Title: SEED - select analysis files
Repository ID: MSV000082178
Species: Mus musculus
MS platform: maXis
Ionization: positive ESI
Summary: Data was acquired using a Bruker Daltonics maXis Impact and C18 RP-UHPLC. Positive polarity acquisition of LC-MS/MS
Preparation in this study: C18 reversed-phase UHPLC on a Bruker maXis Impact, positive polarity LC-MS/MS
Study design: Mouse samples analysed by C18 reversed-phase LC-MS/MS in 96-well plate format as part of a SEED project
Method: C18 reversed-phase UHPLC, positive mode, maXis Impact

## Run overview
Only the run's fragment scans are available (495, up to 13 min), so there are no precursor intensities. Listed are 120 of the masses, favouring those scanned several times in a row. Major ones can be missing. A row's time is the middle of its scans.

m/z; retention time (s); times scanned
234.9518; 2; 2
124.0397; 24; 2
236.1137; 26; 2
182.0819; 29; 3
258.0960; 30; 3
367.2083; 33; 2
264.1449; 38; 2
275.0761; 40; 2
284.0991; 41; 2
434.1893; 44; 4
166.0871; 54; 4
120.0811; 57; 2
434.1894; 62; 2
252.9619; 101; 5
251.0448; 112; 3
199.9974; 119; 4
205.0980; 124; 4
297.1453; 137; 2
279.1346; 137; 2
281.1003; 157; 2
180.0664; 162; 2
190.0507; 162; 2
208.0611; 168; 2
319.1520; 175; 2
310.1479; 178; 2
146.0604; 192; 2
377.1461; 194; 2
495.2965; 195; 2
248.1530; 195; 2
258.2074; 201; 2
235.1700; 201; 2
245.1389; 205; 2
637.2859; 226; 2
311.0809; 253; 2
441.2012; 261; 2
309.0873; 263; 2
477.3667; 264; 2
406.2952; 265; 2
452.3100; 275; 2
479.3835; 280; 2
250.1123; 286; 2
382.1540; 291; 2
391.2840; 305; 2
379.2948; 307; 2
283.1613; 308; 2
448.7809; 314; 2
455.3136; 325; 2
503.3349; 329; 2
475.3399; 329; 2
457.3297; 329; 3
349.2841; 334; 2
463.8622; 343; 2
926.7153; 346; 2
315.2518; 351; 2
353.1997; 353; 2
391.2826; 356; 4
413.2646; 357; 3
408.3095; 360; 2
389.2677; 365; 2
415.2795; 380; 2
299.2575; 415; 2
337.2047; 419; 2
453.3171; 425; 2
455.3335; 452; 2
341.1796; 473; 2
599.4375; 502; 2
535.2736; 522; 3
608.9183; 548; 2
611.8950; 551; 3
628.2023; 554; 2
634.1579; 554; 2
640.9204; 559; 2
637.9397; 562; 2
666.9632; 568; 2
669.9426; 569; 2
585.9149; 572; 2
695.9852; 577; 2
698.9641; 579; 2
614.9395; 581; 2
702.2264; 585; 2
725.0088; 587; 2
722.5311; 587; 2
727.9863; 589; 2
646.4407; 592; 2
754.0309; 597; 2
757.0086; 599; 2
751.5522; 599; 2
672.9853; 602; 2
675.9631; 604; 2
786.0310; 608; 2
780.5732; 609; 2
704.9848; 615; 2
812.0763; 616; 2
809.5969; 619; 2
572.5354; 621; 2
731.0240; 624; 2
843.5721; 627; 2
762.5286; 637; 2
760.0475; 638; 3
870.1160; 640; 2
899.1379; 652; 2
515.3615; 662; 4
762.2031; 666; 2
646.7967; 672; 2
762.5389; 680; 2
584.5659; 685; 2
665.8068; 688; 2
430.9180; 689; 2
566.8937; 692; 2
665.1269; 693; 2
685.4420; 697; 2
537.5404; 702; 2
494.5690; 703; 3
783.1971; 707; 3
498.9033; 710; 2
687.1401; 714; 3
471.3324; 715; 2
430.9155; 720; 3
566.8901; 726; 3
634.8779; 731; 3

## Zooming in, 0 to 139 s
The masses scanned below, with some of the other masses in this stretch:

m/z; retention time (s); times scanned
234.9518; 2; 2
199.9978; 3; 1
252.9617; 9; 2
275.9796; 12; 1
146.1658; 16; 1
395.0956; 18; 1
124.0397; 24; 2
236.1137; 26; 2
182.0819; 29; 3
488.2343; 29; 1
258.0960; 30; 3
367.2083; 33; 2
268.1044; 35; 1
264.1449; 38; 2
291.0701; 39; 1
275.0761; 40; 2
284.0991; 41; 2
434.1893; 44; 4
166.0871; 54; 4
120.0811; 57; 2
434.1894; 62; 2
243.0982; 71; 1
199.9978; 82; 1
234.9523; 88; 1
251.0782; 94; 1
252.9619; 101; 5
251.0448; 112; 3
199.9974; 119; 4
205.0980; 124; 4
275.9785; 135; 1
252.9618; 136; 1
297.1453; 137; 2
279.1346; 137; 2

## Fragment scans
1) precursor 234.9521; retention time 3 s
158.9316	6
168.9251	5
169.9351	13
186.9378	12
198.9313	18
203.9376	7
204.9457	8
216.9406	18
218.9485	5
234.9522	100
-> Likely inorganic or metal-containing ion. (p = 0.80)

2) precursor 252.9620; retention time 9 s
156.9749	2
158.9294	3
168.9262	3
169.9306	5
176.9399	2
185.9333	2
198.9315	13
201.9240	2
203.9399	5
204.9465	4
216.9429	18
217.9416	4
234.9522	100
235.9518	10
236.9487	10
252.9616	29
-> Likely inorganic or metal-containing ion. (p = 0.80)

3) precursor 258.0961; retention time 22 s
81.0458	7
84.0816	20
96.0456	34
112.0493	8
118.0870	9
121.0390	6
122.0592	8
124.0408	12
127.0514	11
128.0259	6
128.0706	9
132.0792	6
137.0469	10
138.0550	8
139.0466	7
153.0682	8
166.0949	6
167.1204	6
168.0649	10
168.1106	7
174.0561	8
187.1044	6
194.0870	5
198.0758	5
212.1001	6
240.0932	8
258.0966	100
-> Tentatively Methyl 2-acetamido-2-deoxy-glucopyranoside, COC1OC(CO)C(O)C(O)C1NC(C)=O or a related isomer (C9H17NO6, [M+Na]+). Another ion of the same compound would help confirm this. (p = 0.68).
Annotated peaks: 258.0966 = C9H17NNaO6+ precursor; 138.0550 = C7H8NO2+; 128.0706 = C6H10NO2+; 124.0408 = C6H6NO2+; 118.0870 = C5H12NO2+; 96.0456 = C5H6NO+; 84.0816 = C5H10N+

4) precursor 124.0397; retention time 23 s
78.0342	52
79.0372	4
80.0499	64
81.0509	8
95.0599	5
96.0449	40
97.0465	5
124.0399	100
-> [M+H]+ of C6H5NO2, probably nicotinic acid, O=C(O)c1cccnc1. (p = 0.89). Likely class: Pyridines and derivatives.
Structure candidates for C6H5NO2 [M+H]+, most likely first: nicotinic acid, O=C(O)c1cccnc1, p=0.89; something else, p=0.11
Annotated peaks: 124.0399 = C6H6NO2+ precursor; 96.0449 = C5H6NO+ loss of CO; 80.0499 = C5H6N+ loss of CO2; 78.0342 = C5H4N+ loss of CH2O2

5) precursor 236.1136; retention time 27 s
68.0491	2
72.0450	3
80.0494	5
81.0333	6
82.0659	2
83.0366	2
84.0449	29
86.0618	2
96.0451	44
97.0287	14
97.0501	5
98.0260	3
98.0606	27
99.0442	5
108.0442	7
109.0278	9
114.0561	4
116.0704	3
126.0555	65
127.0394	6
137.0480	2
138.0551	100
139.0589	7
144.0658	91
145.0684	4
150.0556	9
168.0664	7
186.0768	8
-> Appears at about the same time as scan 3, and the two masses fit one molecule, C9H17NO6, as [M+Na]+ there and [M+H]+ here. Tentatively Methyl 2-acetamido-2-deoxy-glucopyranoside, COC1OC(CO)C(O)C(O)C1NC(C)=O (C9H17NO6, [M+H]+). (p = 0.54). Likely class: Organooxygen compounds.
Structure candidates for C9H17NO6 [M+H]+, most likely first: Methyl 2-acetamido-2-deoxy-glucopyranoside, COC1OC(CO)C(O)C(O)C1NC(C)=O, p=0.54; COC1C(O)C(CO)OC(O)C1NC(C)=O, p=0.12; something else, p=0.34
Annotated peaks: 186.0768 = C8H12NO4+; 168.0664 = C8H10NO3+; 150.0556 = C8H8NO2+; 144.0658 = C6H10NO3+ loss of C3H8O3; 138.0551 = C7H8NO2+; 127.0394 = C6H7O3+; 126.0555 = C6H8NO2+; 109.0278 = C6H5O2+; 108.0442 = C6H6NO+; 99.0442 = C5H7O2+; 98.0606 = C5H8NO+; 97.0287 = C5H5O2+; 96.0451 = C5H6NO+; 84.0449 = C4H6NO+; 81.0333 = C5H5O+; 80.0494 = C5H6N+

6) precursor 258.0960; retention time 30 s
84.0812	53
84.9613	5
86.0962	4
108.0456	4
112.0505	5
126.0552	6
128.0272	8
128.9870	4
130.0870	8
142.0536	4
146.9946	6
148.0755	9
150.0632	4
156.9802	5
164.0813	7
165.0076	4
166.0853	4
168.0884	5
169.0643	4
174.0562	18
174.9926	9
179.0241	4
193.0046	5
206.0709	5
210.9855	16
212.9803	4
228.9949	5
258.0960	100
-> Tentatively Methyl 2-acetamido-2-deoxy-glucopyranoside, COC1OC(CO)C(O)C(O)C1NC(C)=O or a related isomer (C9H17NO6, [M+Na]+). (p = 0.70). Likely class: Organooxygen compounds. Another ion of the same compound would help confirm this.
Annotated peaks: 258.0960 = C9H17NNaO6+ precursor; 168.0884 = C5H14NO5+ loss of C4H3NaO; 130.0870 = C6H12NO2+; 126.0552 = C6H8NO2+; 108.0456 = C6H6NO+; 86.0962 = C5H12N+; 84.0812 = C5H10N+

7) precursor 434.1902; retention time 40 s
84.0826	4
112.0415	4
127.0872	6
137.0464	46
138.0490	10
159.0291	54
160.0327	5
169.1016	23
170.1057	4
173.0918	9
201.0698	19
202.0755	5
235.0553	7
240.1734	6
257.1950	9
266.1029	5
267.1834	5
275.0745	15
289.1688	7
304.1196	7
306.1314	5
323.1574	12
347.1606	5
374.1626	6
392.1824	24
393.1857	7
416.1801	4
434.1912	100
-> C17H32N5O4S2+; most likely C17H31N5O4S2 as [M+H]+. No structure assigned. This scan alone may not settle the call. (p = 0.80).
Annotated peaks: 434.1912 = C17H32N5O4S2+ precursor; 416.1801 = C17H30N5O3S2+ loss of H2O; 392.1824 = C15H30N5O3S2+ loss of C2H2O; 347.1606 = C14H27N4O2S2+ loss of C3H5NO2; 306.1314 = C12H24N3O2S2+; 275.0745 = C12H19O3S2+; 266.1029 = C14H20NS2+; 240.1734 = C12H22N3O2+; 173.0918 = C7H13N2O3+; 169.1016 = C13H13+; 127.0872 = C6H11N2O+; 84.0826 = C5H10N+

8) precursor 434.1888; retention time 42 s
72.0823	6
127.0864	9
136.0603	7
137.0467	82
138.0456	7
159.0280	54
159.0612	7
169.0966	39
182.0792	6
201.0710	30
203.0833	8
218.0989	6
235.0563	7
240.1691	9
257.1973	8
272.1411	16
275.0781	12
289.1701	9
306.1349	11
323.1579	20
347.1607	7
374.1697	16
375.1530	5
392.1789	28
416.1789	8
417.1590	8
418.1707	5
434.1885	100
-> C17H32N5O4S2+; most likely C17H31N5O4S2 as [M+H]+. No structure assigned. This scan alone may not settle the call. (p = 0.81).
Annotated peaks: 434.1885 = C17H32N5O4S2+ precursor; 417.1590 = C17H29N4O4S2+ loss of NH3; 416.1789 = C17H30N5O3S2+ loss of H2O; 392.1789 = C15H30N5O3S2+ loss of C2H2O; 375.1530 = C15H27N4O3S2+ loss of C2H5NO; 374.1697 = C15H28N5O2S2+ loss of C2H4O2; 347.1607 = C14H27N4O2S2+ loss of C3H5NO2; 323.1579 = C12H27N4O2S2+; 289.1701 = C12H25N4O2S+; 257.1973 = C12H25N4O2+; 169.0966 = C8H13N2O2+; 127.0864 = C6H11N2O+; 72.0823 = C4H10N+

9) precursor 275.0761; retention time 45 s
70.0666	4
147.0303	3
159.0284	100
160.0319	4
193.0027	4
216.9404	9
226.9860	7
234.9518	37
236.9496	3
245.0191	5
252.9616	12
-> Tentatively Deoxyinosine, O=c1[nH]cnc2c1ncn2C1CC(O)C(CO)O1 or a related isomer (C10H12N4O4, [M+Na]+). (p = 0.62). Likely class: Purine nucleosides.
Structure candidates for C10H12N4O4 [M+Na]+, most likely first: Deoxyinosine, O=c1[nH]cnc2c1ncn2C1CC(O)C(CO)O1, p=0.45; something else, p=0.55
Annotated peaks: 159.0284 = C5H4N4NaO+

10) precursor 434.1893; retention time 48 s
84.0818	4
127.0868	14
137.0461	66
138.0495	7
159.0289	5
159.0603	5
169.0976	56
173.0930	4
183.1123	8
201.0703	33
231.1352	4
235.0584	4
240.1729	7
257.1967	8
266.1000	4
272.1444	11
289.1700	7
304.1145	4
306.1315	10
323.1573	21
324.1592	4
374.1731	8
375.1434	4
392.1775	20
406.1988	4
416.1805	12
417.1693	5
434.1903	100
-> C17H32N5O4S2+; most likely C17H31N5O4S2 as [M+H]+. No structure assigned. This scan alone may not settle the call. (p = 0.81).
Annotated peaks: 434.1903 = C17H32N5O4S2+ precursor; 416.1805 = C17H30N5O3S2+ loss of H2O; 406.1988 = C16H32N5O3S2+ loss of CO; 392.1775 = C15H30N5O3S2+ loss of C2H2O; 375.1434 = C16H27N2O4S2+ loss of CH5N3; 306.1315 = C12H24N3O2S2+; 289.1700 = C12H25N4O2S+; 272.1444 = C12H22N3O2S+; 266.1000 = C9H20N3O2S2+; 240.1729 = C12H22N3O2+; 231.1352 = C10H19N2O4+; 183.1123 = C9H15N2O2+; 173.0930 = C7H13N2O3+; 169.0976 = C8H13N2O2+; 159.0603 = C6H11N2OS+; 127.0868 = C6H11N2O+; 84.0818 = C5H10N+

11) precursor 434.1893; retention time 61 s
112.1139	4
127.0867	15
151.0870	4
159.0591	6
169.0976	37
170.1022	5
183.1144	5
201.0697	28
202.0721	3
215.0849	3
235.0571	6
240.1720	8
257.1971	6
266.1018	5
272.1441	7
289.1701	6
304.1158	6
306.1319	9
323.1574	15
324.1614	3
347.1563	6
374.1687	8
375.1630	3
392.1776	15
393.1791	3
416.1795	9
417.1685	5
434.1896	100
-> C17H32N5O4S2+; most likely C17H31N5O4S2 as [M+H]+. No structure assigned. (p = 0.84).
Annotated peaks: 434.1896 = C17H32N5O4S2+ precursor; 416.1795 = C17H30N5O3S2+ loss of H2O; 392.1776 = C15H30N5O3S2+ loss of C2H2O; 374.1687 = C15H28N5O2S2+ loss of C2H4O2; 306.1319 = C12H24N3O2S2+; 304.1158 = C12H22N3O2S2+; 289.1701 = C12H25N4O2S+; 272.1441 = C12H22N3O2S+; 257.1971 = C12H25N4O2+; 240.1720 = C12H22N3O2+; 183.1144 = C9H15N2O2+; 169.0976 = C8H13N2O2+; 159.0591 = C6H11N2OS+; 151.0870 = C8H11N2O+; 127.0867 = C6H11N2O+; 112.1139 = C7H14N+

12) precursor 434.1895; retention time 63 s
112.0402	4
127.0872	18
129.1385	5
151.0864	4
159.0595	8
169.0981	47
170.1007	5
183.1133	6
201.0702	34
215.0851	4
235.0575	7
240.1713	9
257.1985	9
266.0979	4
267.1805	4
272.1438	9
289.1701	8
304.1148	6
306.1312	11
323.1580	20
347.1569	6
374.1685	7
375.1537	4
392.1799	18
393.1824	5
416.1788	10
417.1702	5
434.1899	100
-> C17H32N5O4S2+; most likely C17H31N5O4S2 as [M+H]+. No structure assigned. (p = 0.85). Likely class: Carboxylic acids and derivatives.
Annotated peaks: 434.1899 = C17H32N5O4S2+ precursor; 416.1788 = C17H30N5O3S2+ loss of H2O; 392.1799 = C15H30N5O3S2+ loss of C2H2O; 375.1537 = C15H27N4O3S2+ loss of C2H5NO; 374.1685 = C15H28N5O2S2+ loss of C2H4O2; 323.1580 = C12H27N4O2S2+; 306.1312 = C12H24N3O2S2+; 289.1701 = C12H25N4O2S+; 272.1438 = C12H22N3O2S+; 257.1985 = C12H25N4O2+; 240.1713 = C12H22N3O2+; 183.1133 = C9H15N2O2+; 169.0981 = C8H13N2O2+; 159.0595 = C6H11N2OS+; 151.0864 = C8H11N2O+; 129.1385 = C7H17N2+; 127.0872 = C6H11N2O+; 112.0402 = C5H6NO2+

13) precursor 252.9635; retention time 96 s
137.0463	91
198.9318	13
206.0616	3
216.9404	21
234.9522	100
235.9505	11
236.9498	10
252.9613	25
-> Likely inorganic or metal-containing ion. (p = 0.80)

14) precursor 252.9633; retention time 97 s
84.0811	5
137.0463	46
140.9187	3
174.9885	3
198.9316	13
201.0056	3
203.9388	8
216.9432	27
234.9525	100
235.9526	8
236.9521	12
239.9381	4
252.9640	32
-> Likely inorganic or metal-containing ion. (p = 0.80)

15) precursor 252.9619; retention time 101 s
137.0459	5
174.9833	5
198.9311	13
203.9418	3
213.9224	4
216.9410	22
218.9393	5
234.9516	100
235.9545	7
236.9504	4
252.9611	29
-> Likely inorganic or metal-containing ion. (p = 0.80)

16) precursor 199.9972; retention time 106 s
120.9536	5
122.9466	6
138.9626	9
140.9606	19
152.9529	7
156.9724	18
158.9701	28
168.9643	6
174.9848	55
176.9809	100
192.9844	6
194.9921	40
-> Likely inorganic or metal-containing ion. (p = 0.80)

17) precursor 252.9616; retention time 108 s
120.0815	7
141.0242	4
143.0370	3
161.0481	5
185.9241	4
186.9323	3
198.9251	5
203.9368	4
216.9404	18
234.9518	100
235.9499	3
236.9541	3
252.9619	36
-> Likely inorganic or metal-containing ion. (p = 0.80)

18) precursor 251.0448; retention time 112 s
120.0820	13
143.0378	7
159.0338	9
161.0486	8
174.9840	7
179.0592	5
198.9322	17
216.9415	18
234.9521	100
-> Likely inorganic or metal-containing ion. (p = 0.80)

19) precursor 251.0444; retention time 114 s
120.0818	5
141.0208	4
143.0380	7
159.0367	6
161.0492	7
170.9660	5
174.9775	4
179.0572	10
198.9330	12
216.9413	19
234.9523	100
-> Likely inorganic or metal-containing ion. (p = 0.80)

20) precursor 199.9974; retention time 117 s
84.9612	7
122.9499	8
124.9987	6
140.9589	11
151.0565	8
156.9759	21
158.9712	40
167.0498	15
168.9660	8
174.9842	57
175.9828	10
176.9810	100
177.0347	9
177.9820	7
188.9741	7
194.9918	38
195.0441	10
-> Likely inorganic or metal-containing ion. (p = 0.80)

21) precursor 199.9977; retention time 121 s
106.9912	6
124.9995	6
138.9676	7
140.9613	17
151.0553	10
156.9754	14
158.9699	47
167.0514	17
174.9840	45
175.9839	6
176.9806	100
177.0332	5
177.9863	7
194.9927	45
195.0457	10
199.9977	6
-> Likely inorganic or metal-containing ion. (p = 0.80)

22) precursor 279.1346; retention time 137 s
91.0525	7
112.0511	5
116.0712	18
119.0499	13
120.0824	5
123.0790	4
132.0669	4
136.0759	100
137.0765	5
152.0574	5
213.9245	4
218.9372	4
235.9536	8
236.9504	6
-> [M+H]+ of C14H18N2O4; probably tyrosyl-proline, NC(Cc1ccc(O)cc1)C(=O)N1CCCC1C(=O)O or a near isomer. (p = 0.77). Likely class: Carboxylic acids and derivatives.
Structure candidates for C14H18N2O4 [M+H]+, most likely first: tyrosyl-proline, NC(Cc1ccc(O)cc1)C(=O)N1CCCC1C(=O)O, p=0.30; something else, p=0.70
Annotated peaks: 136.0759 = C8H10NO+; 132.0669 = C5H10NO3+; 123.0790 = C8H11O+; 120.0824 = C8H10N+; 119.0499 = C8H7O+; 116.0712 = C5H10NO2+; 91.0525 = C7H7+

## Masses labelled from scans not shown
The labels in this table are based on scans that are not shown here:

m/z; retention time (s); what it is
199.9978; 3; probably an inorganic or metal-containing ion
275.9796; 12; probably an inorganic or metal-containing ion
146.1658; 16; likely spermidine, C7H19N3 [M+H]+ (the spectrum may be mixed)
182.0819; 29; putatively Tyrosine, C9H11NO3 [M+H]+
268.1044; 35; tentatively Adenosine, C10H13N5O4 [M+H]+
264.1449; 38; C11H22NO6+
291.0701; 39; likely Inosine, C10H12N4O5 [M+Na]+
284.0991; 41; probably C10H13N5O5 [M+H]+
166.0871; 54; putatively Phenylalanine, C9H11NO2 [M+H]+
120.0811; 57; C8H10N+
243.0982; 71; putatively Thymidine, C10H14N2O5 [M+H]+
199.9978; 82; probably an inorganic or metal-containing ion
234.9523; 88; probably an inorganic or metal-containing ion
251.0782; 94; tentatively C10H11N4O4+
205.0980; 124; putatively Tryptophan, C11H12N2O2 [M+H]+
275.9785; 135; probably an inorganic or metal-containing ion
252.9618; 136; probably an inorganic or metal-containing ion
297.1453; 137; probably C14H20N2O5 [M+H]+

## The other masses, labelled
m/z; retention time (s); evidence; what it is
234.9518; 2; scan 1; probably an inorganic or metal-containing ion
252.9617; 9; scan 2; probably an inorganic or metal-containing ion
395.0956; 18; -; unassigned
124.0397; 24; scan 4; likely nicotinic acid, C6H5NO2 [M+H]+
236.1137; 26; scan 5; tentatively Methyl 2-acetamido-2-deoxy-glucopyranoside, C9H17NO6 [M+H]+
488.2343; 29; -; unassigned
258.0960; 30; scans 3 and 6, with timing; probably [M+Na]+ of the molecule that gives 236.1137 (tentatively Methyl 2-acetamido-2-deoxy-glucopyranoside)
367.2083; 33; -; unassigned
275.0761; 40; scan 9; tentatively Deoxyinosine or an isomer, C10H12N4O4 [M+Na]+
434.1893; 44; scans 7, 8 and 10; probably C17H31N5O4S2 [M+H]+
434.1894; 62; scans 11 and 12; probably C17H31N5O4S2 [M+H]+
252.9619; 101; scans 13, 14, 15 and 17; probably an inorganic or metal-containing ion
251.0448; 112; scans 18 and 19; probably an inorganic or metal-containing ion
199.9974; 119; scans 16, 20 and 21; probably an inorganic or metal-containing ion
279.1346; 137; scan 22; likely tyrosyl-proline or an isomer, C14H18N2O4 [M+H]+

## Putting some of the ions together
- At 26 s, 2 masses probably come from one molecule, tentatively Methyl 2-acetamido-2-deoxy-glucopyranoside (C9H17NO6): 236.1137 [M+H]+ and 258.0960 [M+Na]+.